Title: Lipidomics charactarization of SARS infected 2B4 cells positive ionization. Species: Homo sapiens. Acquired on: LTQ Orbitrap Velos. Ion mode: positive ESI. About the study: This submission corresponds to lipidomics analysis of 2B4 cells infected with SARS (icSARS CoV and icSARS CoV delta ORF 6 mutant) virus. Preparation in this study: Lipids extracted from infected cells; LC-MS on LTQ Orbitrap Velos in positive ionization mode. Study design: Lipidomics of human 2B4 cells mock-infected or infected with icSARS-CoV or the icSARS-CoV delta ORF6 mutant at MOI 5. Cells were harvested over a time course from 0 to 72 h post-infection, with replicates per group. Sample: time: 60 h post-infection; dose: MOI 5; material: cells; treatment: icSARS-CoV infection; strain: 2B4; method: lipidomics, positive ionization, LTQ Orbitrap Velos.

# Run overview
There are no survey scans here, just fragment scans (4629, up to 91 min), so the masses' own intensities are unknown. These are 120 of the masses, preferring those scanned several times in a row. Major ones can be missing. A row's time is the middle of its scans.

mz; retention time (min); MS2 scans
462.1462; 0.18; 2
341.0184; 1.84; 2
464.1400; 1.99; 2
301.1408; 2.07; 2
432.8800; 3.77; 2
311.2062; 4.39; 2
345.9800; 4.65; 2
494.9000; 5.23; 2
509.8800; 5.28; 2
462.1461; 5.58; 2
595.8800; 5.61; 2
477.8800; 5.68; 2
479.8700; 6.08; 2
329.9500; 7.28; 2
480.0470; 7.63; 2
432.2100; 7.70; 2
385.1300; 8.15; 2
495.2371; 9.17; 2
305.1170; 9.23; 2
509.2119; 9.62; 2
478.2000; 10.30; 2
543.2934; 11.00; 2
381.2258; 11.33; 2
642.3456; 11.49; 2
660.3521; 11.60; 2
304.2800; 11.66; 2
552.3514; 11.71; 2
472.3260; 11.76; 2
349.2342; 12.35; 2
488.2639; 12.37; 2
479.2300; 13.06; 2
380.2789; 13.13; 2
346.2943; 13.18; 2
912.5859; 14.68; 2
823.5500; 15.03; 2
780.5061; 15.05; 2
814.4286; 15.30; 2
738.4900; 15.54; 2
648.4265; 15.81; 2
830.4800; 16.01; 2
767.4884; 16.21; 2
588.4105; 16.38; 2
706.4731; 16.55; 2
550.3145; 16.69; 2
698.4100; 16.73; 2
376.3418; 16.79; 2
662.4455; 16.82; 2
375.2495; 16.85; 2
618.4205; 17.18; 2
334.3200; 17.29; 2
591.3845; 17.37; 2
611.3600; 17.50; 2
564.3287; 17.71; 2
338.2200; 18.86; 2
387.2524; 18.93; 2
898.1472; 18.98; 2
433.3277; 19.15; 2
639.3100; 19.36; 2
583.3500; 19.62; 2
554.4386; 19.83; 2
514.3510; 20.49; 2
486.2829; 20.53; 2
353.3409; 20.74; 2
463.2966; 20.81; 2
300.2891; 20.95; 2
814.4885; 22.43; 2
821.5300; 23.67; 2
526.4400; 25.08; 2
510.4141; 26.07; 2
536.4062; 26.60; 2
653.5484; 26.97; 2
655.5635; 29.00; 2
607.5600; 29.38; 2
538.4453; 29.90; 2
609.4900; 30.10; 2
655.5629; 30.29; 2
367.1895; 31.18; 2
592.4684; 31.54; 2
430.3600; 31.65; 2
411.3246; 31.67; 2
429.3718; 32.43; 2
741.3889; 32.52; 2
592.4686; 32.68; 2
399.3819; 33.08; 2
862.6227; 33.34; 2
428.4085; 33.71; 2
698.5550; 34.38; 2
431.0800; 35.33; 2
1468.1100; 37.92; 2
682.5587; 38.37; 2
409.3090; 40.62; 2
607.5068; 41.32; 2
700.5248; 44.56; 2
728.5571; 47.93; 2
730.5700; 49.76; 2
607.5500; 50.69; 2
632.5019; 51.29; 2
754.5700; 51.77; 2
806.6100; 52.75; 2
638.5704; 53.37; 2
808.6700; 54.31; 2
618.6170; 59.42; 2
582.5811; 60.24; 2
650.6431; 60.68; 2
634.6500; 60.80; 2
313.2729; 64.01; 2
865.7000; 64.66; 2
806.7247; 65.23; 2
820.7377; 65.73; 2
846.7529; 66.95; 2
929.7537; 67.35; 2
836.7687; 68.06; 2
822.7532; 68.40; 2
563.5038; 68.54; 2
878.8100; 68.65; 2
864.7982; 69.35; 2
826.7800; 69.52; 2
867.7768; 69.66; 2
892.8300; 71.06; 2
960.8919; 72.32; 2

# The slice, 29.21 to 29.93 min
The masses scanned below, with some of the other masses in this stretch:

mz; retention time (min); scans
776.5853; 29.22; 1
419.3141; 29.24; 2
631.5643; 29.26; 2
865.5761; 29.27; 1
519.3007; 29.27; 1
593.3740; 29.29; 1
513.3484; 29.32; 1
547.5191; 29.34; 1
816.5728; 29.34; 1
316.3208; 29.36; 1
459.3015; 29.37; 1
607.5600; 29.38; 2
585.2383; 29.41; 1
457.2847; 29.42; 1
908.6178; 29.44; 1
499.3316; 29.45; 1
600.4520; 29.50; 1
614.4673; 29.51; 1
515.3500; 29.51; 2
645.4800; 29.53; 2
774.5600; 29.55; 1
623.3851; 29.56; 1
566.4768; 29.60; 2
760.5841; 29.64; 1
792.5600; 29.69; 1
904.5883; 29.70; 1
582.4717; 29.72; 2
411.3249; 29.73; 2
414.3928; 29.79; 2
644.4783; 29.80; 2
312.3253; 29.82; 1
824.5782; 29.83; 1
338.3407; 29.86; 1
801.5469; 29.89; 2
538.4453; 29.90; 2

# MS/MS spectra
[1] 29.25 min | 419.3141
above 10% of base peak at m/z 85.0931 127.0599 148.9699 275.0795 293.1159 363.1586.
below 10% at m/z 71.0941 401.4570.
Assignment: The ion is C26H43O4+. A better scan would help confirm this. Some main peaks are unassigned, so the spectrum may be mixed.

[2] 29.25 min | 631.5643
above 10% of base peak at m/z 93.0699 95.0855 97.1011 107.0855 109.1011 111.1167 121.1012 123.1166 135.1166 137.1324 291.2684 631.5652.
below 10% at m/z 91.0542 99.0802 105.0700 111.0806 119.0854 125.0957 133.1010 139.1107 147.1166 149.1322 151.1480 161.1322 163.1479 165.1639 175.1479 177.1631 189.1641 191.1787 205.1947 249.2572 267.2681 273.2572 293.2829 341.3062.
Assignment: Tentative composition C41H75O4+.
Peaks:
  631.5652 = C41H75O4+ (precursor)
  291.2684 = C20H35O+
  273.2572 = C20H33+
  267.2681 = C18H35O+
  191.1787 = C14H23+
  177.1631 = C13H21+
  175.1479 = C13H19+
  163.1479 = C12H19+
  161.1322 = C12H17+
  151.1480 = C11H19+
  149.1322 = C11H17+
  147.1166 = C11H15+
  137.1324 = C10H17+
  135.1166 = C10H15+
  133.1010 = C10H13+
  123.1166 = C9H15+
  121.1012 = C9H13+
  119.0854 = C9H11+
  111.1167 = C8H15+
  109.1011 = C8H13+
  107.0855 = C8H11+
  105.0700 = C8H9+
  97.1011 = C7H13+
  95.0855 = C7H11+
  93.0699 = C7H9+

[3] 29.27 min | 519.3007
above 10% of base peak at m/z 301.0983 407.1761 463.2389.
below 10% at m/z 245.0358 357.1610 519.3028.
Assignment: Mass differences fit C4H8 to 463.2389. Candidate ion formulas, none certain: C33H44O3P+, score 0.38.

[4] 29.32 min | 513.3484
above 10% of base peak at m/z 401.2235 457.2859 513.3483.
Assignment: Tentative composition C32H50O3P+.
Peaks:
  513.3483 = C32H50O3P+ (precursor)
  457.2859 = C28H42O3P+ loss of C4H8
  401.2235 = C24H34O3P+
Possible structures for C32H49O3P [M+H]+ (probability):
  CC(C)COp1oc2c(C(C)(C)C)cc(C(C)(C)C)cc2c2cc(C(C)(C)C)cc(C(C)(C)C)c2o1, p=0.12
  CCCCOp1oc2c(C(C)(C)C)cc(C(C)(C)C)cc2c2cc(C(C)(C)C)cc(C(C)(C)C)c2o1 (in silico), p=0.08
  CC(C)COp1oc2c(CC(C)C)cc(CC(C)C)cc2c2cc(CC(C)C)cc(CC(C)C)c2o1, p=0.04
  something else, p=0.76

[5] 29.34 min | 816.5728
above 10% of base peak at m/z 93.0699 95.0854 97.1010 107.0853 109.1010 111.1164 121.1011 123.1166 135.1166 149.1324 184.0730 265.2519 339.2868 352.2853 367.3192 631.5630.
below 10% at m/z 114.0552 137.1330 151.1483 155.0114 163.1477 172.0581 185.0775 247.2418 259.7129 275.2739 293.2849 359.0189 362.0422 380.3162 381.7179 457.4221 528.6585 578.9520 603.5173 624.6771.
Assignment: Lipid: PS 38:2 (C44H82NO10P, [M+H]+).
Peaks:
  631.5630 = C41H75O4+
  380.3162 = C23H42NO3+
  367.3192 = C23H43O3+
  352.2853 = C21H38NO3+
  293.2849 = C20H37O+
  265.2519 = C18H33O+
  247.2418 = C18H31+
  163.1477 = C12H19+
  151.1483 = C11H19+
  149.1324 = C11H17+
  135.1166 = C10H15+
  123.1166 = C9H15+
  121.1011 = C9H13+
  114.0552 = C5H8NO2+
  111.1164 = C8H15+
  109.1010 = C8H13+
  107.0853 = C8H11+
  97.1010 = C7H13+
  95.0854 = C7H11+
  93.0699 = C7H9+

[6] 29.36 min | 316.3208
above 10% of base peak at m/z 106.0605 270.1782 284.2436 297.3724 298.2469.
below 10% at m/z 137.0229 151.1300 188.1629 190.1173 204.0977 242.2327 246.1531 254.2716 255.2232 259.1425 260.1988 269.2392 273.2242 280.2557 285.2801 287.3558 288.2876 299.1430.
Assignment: Tentative composition C19H42NO2+.

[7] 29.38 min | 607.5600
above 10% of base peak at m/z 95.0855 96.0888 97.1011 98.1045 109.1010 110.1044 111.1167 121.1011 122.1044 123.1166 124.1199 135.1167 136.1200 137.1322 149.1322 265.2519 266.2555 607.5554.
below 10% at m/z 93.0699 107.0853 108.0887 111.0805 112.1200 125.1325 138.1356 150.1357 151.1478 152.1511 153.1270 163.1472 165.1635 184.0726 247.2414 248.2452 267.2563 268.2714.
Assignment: Low-mass fragments fit 165.1635 C12H21+, 151.1478 C11H19+, 149.1322 C11H17+, 137.1322 C10H17+, 135.1167 C10H15+, 125.1325 C9H17+, 123.1166 C9H15+, 121.1011 C9H13+, 111.1167 C8H15+, 109.1010 C8H13+, 107.0853 C8H11+, 97.1011 C7H13+, 95.0855 C7H11+, 93.0699 C7H9+.

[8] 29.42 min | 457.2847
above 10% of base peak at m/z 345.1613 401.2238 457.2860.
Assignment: C28H42O3P+; most likely C28H41O3P as [M+H]+. No structure assigned.
Peaks:
  457.2860 = C28H42O3P+ (precursor)
  401.2238 = C24H34O3P+ loss of C4H8
  345.1613 = C20H26O3P+
Possible structures for C28H41O3P [M+H]+ (probability):
  CC(C)(C)c1cc(C(C)(C)C)c2op(O)oc3c(C(C)(C)C)cc(C(C)(C)C)cc3c2c1, p=0.27
  something else, p=0.73

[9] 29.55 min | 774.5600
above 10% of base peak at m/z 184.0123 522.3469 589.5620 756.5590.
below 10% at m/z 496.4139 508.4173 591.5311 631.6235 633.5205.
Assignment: Tentative composition C42H81NO9P+.

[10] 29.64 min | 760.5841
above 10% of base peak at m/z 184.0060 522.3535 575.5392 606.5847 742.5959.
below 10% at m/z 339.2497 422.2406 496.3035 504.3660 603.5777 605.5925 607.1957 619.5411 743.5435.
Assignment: Tentative composition C42H83NO8P+. A better scan would help confirm this.

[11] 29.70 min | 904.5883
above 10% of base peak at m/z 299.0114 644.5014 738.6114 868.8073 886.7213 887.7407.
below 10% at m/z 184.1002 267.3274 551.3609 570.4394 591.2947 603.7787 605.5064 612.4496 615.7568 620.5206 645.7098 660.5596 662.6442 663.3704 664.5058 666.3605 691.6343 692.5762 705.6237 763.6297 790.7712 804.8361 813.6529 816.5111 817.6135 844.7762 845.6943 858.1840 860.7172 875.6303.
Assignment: Tentative composition C47H87NO13P+. Some main peaks are unassigned, so the spectrum may be mixed.

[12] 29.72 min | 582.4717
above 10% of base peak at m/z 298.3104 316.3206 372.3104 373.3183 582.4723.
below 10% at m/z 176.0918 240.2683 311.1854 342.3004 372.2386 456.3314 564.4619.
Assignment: C34H64NO6+ fits the precursor's mass; [M+H]+ of C34H63NO6. Structure not assigned.
Peaks:
  582.4723 = C34H64NO6+ (precursor)
  564.4619 = C34H62NO5+ loss of H2O
  372.3104 = C21H42NO4+
  316.3206 = C19H42NO2+
  298.3104 = C19H40NO+
  240.2683 = C16H34N+

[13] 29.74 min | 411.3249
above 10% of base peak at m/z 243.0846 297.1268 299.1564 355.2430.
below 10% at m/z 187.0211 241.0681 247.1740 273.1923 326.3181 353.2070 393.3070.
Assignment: The ion is C28H43O2+. A better scan would help confirm this. Some main peaks are unassigned, so the spectrum may be mixed.

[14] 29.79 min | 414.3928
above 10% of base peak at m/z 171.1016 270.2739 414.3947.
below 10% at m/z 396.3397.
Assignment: Tentative composition C25H52NO3+. A better scan would help confirm this. Some main peaks are unassigned, so the spectrum may be mixed.

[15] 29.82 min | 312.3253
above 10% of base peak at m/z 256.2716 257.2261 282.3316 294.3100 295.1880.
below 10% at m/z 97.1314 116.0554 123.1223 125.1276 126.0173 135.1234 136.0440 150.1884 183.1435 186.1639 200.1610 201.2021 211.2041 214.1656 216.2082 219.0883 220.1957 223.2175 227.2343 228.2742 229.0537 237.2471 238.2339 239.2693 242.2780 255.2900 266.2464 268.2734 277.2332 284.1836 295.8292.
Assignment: Tentative composition C20H42NO+.

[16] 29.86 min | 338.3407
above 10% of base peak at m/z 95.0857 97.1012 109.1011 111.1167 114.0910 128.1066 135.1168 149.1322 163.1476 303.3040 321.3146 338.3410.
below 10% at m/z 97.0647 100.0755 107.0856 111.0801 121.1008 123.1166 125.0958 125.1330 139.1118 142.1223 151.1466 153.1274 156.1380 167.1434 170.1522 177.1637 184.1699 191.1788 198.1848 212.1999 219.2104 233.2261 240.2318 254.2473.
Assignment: C22H44NO+; most likely C22H43NO as [M+H]+. No structure assigned. Class: Fatty Acyls.
Peaks:
  338.3410 = C22H44NO+ (precursor)
  321.3146 = C22H41O+ loss of NH3
  303.3040 = C22H39+ loss of H2O + NH3
  254.2473 = C16H32NO+ loss of C6H12
  240.2318 = C15H30NO+ loss of C7H14
  212.1999 = C13H26NO+
  198.1848 = C12H24NO+
  184.1699 = C11H22NO+
  177.1637 = C13H21+
  167.1434 = C11H19O+
  163.1476 = C12H19+
  156.1380 = C9H18NO+
  153.1274 = C10H17O+
  149.1322 = C11H17+
  142.1223 = C8H16NO+
  139.1118 = C9H15O+
  135.1168 = C10H15+
  128.1066 = C7H14NO+
  125.1330 = C9H17+
  125.0958 = C8H13O+
  123.1166 = C9H15+
  121.1008 = C9H13+
  114.0910 = C6H12NO+
  111.1167 = C8H15+
  111.0801 = C7H11O+
  109.1011 = C8H13+
  107.0856 = C8H11+
  100.0755 = C5H10NO+
  97.1012 = C7H13+
  97.0647 = C6H9O+
  95.0857 = C7H11+

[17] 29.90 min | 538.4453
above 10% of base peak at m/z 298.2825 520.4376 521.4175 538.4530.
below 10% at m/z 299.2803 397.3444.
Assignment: Tentative composition C32H60NO5+. A better scan would help confirm this.
Peaks:
  521.4175 = C32H57O5+ loss of NH3
  520.4376 = C32H58NO4+ loss of H2O

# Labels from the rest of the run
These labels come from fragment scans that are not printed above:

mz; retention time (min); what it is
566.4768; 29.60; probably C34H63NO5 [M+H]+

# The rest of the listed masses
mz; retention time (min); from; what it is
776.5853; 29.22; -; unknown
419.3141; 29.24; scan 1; probably C26H43O4+ (the spectrum may be mixed)
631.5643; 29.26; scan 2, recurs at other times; tentatively C41H75O4+ (perhaps background, or a peak's tail)
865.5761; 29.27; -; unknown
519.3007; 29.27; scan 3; unknown
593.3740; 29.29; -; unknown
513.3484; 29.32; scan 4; tentatively C32H50O3P+
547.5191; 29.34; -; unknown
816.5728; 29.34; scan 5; PS 38:2, C44H82NO10P [M+H]+
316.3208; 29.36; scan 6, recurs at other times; tentatively C19H42NO2+ (perhaps background, or a peak's tail)
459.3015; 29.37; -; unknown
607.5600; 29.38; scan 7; unknown
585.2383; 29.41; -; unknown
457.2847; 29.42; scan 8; probably C28H41O3P [M+H]+
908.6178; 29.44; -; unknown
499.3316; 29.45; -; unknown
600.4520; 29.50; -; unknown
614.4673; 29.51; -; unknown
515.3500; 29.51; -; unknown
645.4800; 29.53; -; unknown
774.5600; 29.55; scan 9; tentatively C42H81NO9P+
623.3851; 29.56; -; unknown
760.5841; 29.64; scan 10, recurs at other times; tentatively C42H83NO8P+ (perhaps background, or a peak's tail)
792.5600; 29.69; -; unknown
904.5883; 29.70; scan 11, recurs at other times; tentatively C47H87NO13P+ (the spectrum may be mixed) (perhaps background, or a peak's tail)
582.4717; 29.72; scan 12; probably C34H63NO6 [M+H]+
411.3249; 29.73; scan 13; probably C28H43O2+ (the spectrum may be mixed)
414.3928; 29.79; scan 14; tentatively C25H52NO3+ (the spectrum may be mixed)
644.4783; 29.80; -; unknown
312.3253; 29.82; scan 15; tentatively C20H42NO+
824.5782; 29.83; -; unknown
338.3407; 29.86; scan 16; probably C22H43NO [M+H]+
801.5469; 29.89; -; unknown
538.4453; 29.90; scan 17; tentatively C32H60NO5+